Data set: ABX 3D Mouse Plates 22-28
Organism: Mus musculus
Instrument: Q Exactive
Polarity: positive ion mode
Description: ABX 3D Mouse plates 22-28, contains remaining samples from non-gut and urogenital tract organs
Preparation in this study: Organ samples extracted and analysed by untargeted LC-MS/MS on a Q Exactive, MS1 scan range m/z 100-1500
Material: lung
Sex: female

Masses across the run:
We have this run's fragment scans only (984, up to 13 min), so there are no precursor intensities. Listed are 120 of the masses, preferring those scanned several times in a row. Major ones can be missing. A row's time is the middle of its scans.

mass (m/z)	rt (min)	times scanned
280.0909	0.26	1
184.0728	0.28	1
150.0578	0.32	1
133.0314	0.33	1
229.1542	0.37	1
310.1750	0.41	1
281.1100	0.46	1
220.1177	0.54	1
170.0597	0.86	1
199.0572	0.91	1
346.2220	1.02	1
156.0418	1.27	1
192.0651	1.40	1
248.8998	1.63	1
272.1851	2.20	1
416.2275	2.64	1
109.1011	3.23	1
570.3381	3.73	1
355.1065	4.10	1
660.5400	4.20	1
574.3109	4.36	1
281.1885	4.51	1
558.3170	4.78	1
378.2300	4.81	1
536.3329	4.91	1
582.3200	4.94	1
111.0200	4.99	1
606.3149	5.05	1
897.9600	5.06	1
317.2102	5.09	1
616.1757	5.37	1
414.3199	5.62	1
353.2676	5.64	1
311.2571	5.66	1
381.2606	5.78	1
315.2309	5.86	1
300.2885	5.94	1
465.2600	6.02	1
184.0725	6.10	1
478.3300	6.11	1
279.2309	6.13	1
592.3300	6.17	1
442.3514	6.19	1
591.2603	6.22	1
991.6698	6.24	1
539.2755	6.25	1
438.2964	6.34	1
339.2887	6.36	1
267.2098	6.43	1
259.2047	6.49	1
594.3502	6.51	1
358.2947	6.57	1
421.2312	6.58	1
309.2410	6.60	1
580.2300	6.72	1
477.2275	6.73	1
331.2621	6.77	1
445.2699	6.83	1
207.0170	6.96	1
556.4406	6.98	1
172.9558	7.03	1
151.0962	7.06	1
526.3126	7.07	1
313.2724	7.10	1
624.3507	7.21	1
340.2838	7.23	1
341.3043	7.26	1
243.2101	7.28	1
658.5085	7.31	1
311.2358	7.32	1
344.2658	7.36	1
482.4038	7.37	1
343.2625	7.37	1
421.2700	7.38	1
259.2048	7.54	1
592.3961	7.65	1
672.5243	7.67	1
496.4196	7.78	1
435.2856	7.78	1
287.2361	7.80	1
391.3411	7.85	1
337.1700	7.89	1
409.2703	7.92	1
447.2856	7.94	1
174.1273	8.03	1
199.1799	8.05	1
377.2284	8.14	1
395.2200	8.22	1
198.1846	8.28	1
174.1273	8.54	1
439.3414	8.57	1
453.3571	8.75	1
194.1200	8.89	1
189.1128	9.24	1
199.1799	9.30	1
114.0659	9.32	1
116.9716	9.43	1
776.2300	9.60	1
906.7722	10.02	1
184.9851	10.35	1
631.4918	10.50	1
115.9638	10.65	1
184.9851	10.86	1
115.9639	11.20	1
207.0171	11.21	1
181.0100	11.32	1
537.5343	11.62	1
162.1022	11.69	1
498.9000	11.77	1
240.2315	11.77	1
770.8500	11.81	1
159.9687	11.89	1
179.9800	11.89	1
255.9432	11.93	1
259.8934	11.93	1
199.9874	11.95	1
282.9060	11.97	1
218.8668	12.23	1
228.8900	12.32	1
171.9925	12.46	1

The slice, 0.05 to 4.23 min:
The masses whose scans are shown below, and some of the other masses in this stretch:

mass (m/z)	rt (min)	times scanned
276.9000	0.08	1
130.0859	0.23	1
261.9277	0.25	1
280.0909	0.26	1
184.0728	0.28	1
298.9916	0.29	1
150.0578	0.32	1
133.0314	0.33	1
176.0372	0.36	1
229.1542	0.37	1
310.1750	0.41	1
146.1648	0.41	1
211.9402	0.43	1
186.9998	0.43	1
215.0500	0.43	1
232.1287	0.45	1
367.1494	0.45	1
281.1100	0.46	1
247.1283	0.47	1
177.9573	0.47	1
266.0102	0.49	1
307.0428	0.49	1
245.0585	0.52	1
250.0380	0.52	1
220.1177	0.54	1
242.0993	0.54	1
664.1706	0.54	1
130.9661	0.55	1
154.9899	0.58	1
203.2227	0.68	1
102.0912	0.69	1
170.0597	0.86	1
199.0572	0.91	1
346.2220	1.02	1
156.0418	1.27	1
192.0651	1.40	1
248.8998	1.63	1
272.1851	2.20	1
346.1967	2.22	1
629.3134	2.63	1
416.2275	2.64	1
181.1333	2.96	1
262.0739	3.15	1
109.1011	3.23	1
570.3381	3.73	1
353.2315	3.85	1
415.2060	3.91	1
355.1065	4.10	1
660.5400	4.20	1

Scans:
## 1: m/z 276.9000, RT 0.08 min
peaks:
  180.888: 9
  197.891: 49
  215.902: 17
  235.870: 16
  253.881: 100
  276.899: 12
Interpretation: Reads as inorganic or metal-containing ion. Estimated probability 0.80.

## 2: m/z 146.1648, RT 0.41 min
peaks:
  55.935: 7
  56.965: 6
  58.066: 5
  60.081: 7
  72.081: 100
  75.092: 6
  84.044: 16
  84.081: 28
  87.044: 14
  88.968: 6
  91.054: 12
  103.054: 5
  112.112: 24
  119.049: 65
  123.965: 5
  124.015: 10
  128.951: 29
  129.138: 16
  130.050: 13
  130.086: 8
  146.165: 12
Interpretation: Likely spermidine, NCCCCNCCCN (C7H19N3, [M+H]+). Much of the strong signal is not assigned to this ion.

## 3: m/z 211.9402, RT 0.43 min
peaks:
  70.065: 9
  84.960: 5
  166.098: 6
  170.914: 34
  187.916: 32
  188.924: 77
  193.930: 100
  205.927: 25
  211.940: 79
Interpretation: Reads as inorganic or metal-containing ion. Estimated probability 0.80.

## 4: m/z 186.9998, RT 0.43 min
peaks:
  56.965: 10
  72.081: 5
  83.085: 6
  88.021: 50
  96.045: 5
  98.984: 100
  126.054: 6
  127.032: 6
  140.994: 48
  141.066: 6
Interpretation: Tentatively 3-phosphoglyceric acid, O=C(O)C(O)COP(=O)(O)O (C3H7O7P, [M+H]+). Estimated probability 0.56. Class: Organooxygen compounds. This scan alone may not settle the call.
Peak assignments:
  98.984 = H4O4P+ loss of C3H4O3
  140.994 = C2H6O5P+ loss of CH2O2
Ranked candidates for C3H7O7P [M+H]+:
  3-phosphoglyceric acid, O=C(O)C(O)COP(=O)(O)O, p=56%
  2-phosphoglyceric acid, O=C(O)C(CO)OP(=O)(O)O, p=10%
  something else, p=34%

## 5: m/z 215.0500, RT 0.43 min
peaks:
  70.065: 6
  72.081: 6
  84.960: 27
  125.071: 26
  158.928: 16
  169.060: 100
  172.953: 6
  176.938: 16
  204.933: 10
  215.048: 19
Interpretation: Ion C8H11N2O3S+, likely [M+H]+ of C8H10N2O3S; structure open. Estimated probability 0.78.
Peak assignments:
  70.065 = C4H8N+
  125.071 = C6H9N2O+ loss of C2H2O2S
  169.060 = C7H9N2O3+ loss of CH2S
  215.048 = precursor

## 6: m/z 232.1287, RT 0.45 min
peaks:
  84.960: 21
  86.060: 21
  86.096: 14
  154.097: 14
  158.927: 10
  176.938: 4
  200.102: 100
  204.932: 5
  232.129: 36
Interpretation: Ion C9H18N3O4+, likely [M+H]+ of C9H17N3O4; structure open. Estimated probability 0.76. Class: Carboxylic acids and derivatives. This scan alone may not settle the call.
Peak assignments:
  86.060 = C4H8NO+
  86.096 = C5H12N+
  154.097 = C7H12N3O+ loss of C2H6O3
  200.102 = C8H14N3O3+ loss of CH4O
  232.129 = precursor

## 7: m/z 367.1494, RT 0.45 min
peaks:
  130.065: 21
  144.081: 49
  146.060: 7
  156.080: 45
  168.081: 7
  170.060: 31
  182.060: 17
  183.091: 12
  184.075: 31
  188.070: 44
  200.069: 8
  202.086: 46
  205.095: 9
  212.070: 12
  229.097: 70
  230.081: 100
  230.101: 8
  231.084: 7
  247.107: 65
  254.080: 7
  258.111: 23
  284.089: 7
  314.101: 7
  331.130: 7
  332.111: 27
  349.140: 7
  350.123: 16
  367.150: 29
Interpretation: Mass differences fit NH3 to 350.123. Candidate ion formulas, none certain: C17H23N2O7+ 0.85. Top candidate: [M+H]+ of C17H22N2O7. Under C17H23N2O7+: fragments: 350.123 C17H20NO7+, 349.140 C17H21N2O6+, 332.111 C17H18NO6+, 314.101 C17H16NO5+, 258.111 C15H16NO3+, 254.080 C15H12NO3+, 247.107 C13H15N2O3+, 230.081 C13H12NO3+, 229.097 C13H13N2O2+, 202.086 C12H12NO2+, 200.069 C12H10NO2+, 188.070 C11H10NO2+, 184.075 C12H10NO+, 183.091 C12H11N2+, 182.060 C12H8NO+, 170.060 C11H8NO+, 168.081 C12H10N+, 156.080 C11H10N+, 146.060 C9H8NO+, 144.081 C10H10N+, 130.065 C9H8N+.

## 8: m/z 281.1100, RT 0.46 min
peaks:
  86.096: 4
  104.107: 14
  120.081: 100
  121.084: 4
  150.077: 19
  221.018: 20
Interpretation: Best ion formula, uncertain: C11H18N2NaO5+. Another ion of the same compound would help confirm this. Estimated probability 0.58.
Peak assignments:
  86.096 = C5H12N+
  104.107 = C5H14NO+
  120.081 = C8H10N+

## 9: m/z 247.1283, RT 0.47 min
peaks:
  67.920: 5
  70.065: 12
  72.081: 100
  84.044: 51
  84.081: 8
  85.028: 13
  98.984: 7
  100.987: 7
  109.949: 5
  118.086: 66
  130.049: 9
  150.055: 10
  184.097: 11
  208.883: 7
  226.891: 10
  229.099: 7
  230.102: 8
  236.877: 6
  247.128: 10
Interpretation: Tentatively gamma-glutamylvaline, CC(C)C(NC(=O)CCC(N)C(=O)O)C(=O)O (C10H18N2O5, [M+H]+). Estimated probability 0.68. Class: Carboxylic acids and derivatives.
Peak assignments:
  70.065 = C4H8N+
  72.081 = C4H10N+
  84.044 = C4H6NO+
  84.081 = C5H10N+
  85.028 = C4H5O2+
  100.987 = C3HO4+
  118.086 = C5H12NO2+
  130.049 = C5H8NO3+
  150.055 = C8H8NO2+
  184.097 = C9H14NO3+ loss of CH5NO2
  230.102 = C10H16NO5+ loss of NH3
  247.128 = precursor
Ranked candidates for C10H18N2O5 [M+H]+:
  gamma-glutamylvaline, CC(C)C(NC(=O)CCC(N)C(=O)O)C(=O)O, p=68%
  2-amino-5-[[(1S)-1-carboxybutyl]amino]-5-oxopentanoic acid, CCCC(NC(=O)CCC(N)C(=O)O)C(=O)O, p=4%
  something else, p=28%

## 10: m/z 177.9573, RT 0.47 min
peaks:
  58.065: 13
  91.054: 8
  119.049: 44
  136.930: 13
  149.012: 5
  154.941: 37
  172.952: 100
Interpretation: Reads as inorganic or metal-containing ion. This scan alone may not settle the call. Estimated probability 0.78.

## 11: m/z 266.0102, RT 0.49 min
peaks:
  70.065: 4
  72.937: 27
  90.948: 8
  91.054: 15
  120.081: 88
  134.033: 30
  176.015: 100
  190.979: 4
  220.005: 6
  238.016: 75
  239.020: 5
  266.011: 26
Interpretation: Probably not a sample metabolite as such: iron adduct ion, FeC10H12NO4+. This scan alone may not settle the call. Estimated probability 0.72.

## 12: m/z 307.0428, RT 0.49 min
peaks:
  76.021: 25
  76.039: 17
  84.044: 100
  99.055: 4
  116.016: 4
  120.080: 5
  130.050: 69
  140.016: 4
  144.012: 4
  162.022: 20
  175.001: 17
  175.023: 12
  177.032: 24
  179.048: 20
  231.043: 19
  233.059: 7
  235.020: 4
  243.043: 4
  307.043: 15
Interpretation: Tentatively Inosine, O=c1nc[nH]c2c1ncn2C1OC(CO)C(O)C1O (C10H12N4O5, [M+K]+). Another ion of the same compound would help confirm this. Estimated probability 0.53.
Peak assignments:
  76.039 = C2H6NO2+
  84.044 = C4H6NO+
  99.055 = C4H7N2O+
  120.080 = C8H10N+
  130.050 = C5H8NO3+
  175.001 = C5H4KN4O+
  307.043 = precursor

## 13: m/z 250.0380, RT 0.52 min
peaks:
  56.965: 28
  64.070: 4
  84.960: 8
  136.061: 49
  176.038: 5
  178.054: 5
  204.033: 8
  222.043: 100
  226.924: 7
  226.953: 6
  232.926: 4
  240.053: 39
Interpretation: Mass differences fit CO to 222.043. Small ions: 136.061 C5H6N5+. Often a marker: 136.061 (protonated adenine); isomers are possible.

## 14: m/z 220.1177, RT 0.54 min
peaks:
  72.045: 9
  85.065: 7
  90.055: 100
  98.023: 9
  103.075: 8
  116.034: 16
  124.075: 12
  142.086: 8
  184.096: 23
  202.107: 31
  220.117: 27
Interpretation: Neutral formula C9H17NO5 ([M+H]+); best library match pantothenic acid, SMILES CC(C)(CO)C(O)C(=O)NCCC(=O)O. Compound class: Organic oxygen compounds > Organooxygen compounds.
Peak assignments:
  72.045 = C3H6NO+
  85.065 = C5H9O+
  90.055 = C3H8NO2+
  98.023 = C4H4NO2+
  103.075 = C5H11O2+
  116.034 = C4H6NO3+
  124.075 = C7H10NO+
  142.086 = C7H12NO2+ loss of C2H6O3
  184.096 = C9H14NO3+ loss of 2 H2O
  202.107 = C9H16NO4+ loss of H2O
  220.117 = precursor

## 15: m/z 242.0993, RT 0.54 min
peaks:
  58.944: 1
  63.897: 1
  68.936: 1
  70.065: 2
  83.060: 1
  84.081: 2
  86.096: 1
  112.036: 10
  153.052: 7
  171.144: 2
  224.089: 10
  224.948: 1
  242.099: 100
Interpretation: Elutes with scan 14, and together they fit one molecule, C9H17NO5, as [M+H]+ there and [M+Na]+ here. Likely pantothenic acid, CC(C)(CO)C(O)C(=O)NCCC(=O)O (C9H17NO5, [M+Na]+). Estimated probability 0.82.
Peak assignments:
  70.065 = C4H8N+
  84.081 = C5H10N+
  86.096 = C5H12N+
  112.036 = C3H7NNaO2+
  153.052 = C6H10NaO3+ loss of C3H7NO2
  224.089 = C9H15NNaO4+ loss of H2O
  242.099 = precursor
Ranked candidates for C9H17NO5 [M+Na]+:
  pantothenic acid, CC(C)(CO)C(O)C(=O)NCCC(=O)O, p=82%
  something else, p=18%

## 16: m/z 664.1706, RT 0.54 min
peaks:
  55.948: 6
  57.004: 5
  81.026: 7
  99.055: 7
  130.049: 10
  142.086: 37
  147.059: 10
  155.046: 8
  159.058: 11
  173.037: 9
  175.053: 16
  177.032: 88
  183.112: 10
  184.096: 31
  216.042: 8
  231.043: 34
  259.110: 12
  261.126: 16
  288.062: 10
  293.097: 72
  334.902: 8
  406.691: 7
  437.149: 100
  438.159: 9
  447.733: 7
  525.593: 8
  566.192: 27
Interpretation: Small ions: 142.086 C7H12NO2+, 130.049 C5H8NO3+, 99.055 C4H7N2O+.

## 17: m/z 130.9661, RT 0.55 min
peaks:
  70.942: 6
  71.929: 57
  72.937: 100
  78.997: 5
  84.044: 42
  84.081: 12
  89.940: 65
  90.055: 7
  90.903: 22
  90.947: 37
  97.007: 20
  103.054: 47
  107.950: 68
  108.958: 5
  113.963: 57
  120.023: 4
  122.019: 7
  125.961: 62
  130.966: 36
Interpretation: Probably not a sample metabolite as such: iron adduct ion, FeC2H5NO2+. Estimated probability 0.97.

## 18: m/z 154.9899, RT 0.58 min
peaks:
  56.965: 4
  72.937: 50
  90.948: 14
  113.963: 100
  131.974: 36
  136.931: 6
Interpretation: Reads as inorganic or metal-containing ion. Estimated probability 0.80.

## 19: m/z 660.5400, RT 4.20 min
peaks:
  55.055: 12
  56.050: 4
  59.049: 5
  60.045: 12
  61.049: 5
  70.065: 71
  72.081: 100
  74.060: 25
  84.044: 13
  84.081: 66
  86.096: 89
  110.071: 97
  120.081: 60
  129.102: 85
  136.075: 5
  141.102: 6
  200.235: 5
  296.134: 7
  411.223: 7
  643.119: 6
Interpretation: Small ions: 141.102 C7H13N2O+, 129.102 C6H13N2O+, 120.081 C8H10N+, 110.071 C5H8N3+, 86.096 C5H12N+, 84.081 C5H10N+, 84.044 C4H6NO+, 74.060 C3H8NO+, 72.081 C4H10N+, 70.065 C4H8N+, 60.045 C2H6NO+, 55.055 C4H7+. Often a marker: 120.081 (phenylalanine immonium), 110.071 (histidine immonium), 86.096 (leucine or isoleucine immonium); isomers are possible.

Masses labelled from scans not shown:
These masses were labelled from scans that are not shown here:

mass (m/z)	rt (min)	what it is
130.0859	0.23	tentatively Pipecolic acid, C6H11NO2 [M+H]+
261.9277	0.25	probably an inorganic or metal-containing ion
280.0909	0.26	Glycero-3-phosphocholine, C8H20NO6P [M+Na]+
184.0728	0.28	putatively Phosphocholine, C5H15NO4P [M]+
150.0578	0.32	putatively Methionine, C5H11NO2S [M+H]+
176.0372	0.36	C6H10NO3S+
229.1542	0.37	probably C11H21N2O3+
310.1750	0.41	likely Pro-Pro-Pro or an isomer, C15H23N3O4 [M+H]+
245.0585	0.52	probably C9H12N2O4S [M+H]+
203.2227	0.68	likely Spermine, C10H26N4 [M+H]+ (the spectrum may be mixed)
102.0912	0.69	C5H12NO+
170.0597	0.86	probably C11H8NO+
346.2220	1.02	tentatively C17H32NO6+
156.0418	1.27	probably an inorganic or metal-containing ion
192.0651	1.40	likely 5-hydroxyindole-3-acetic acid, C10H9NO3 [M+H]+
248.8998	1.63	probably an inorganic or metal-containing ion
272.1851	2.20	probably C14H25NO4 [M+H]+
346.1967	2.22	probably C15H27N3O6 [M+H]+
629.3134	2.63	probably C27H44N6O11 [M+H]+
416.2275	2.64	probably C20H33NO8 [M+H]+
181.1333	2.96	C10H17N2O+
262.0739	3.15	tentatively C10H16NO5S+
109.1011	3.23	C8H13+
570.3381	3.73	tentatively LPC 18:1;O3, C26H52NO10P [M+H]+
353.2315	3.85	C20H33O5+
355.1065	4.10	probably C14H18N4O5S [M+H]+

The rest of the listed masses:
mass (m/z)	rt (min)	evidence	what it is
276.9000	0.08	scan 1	probably an inorganic or metal-containing ion
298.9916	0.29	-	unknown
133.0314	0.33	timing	probably [M+H-NH3]+ of the molecule that gives 150.0578 (putatively Methionine)
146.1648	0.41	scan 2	likely spermidine, C7H19N3 [M+H]+ (the spectrum may be mixed)
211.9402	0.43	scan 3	probably an inorganic or metal-containing ion
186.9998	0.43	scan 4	tentatively 3-phosphoglyceric acid, C3H7O7P [M+H]+
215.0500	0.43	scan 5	probably C8H10N2O3S [M+H]+
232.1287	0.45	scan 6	probably C9H17N3O4 [M+H]+
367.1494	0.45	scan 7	unknown
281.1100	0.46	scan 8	tentatively C11H18N2NaO5+
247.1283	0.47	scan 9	tentatively gamma-glutamylvaline, C10H18N2O5 [M+H]+
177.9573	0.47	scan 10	probably an inorganic or metal-containing ion
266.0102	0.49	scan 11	probably an iron adduct ion
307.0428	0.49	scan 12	tentatively Inosine, C10H12N4O5 [M+K]+
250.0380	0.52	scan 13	unknown
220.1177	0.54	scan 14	putatively pantothenic acid, C9H17NO5 [M+H]+
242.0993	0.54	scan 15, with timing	probably [M+Na]+ of the molecule that gives 220.1177 (putatively pantothenic acid)
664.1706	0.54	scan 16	unknown
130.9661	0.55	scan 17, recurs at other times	probably an iron adduct ion (perhaps background, or a peak's tail)
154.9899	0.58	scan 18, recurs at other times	probably an inorganic or metal-containing ion (perhaps background, or a peak's tail)
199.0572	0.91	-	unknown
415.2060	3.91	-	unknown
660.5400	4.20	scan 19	unknown

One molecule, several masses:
- At 0.32 min, 2 masses probably come from one molecule, putatively Methionine (C5H11NO2S): 150.0578 [M+H]+ and 133.0314 [M+H-NH3]+.
- At 0.54 min, 2 masses probably come from one molecule, putatively pantothenic acid (C9H17NO5): 220.1177 [M+H]+ and 242.0993 [M+Na]+.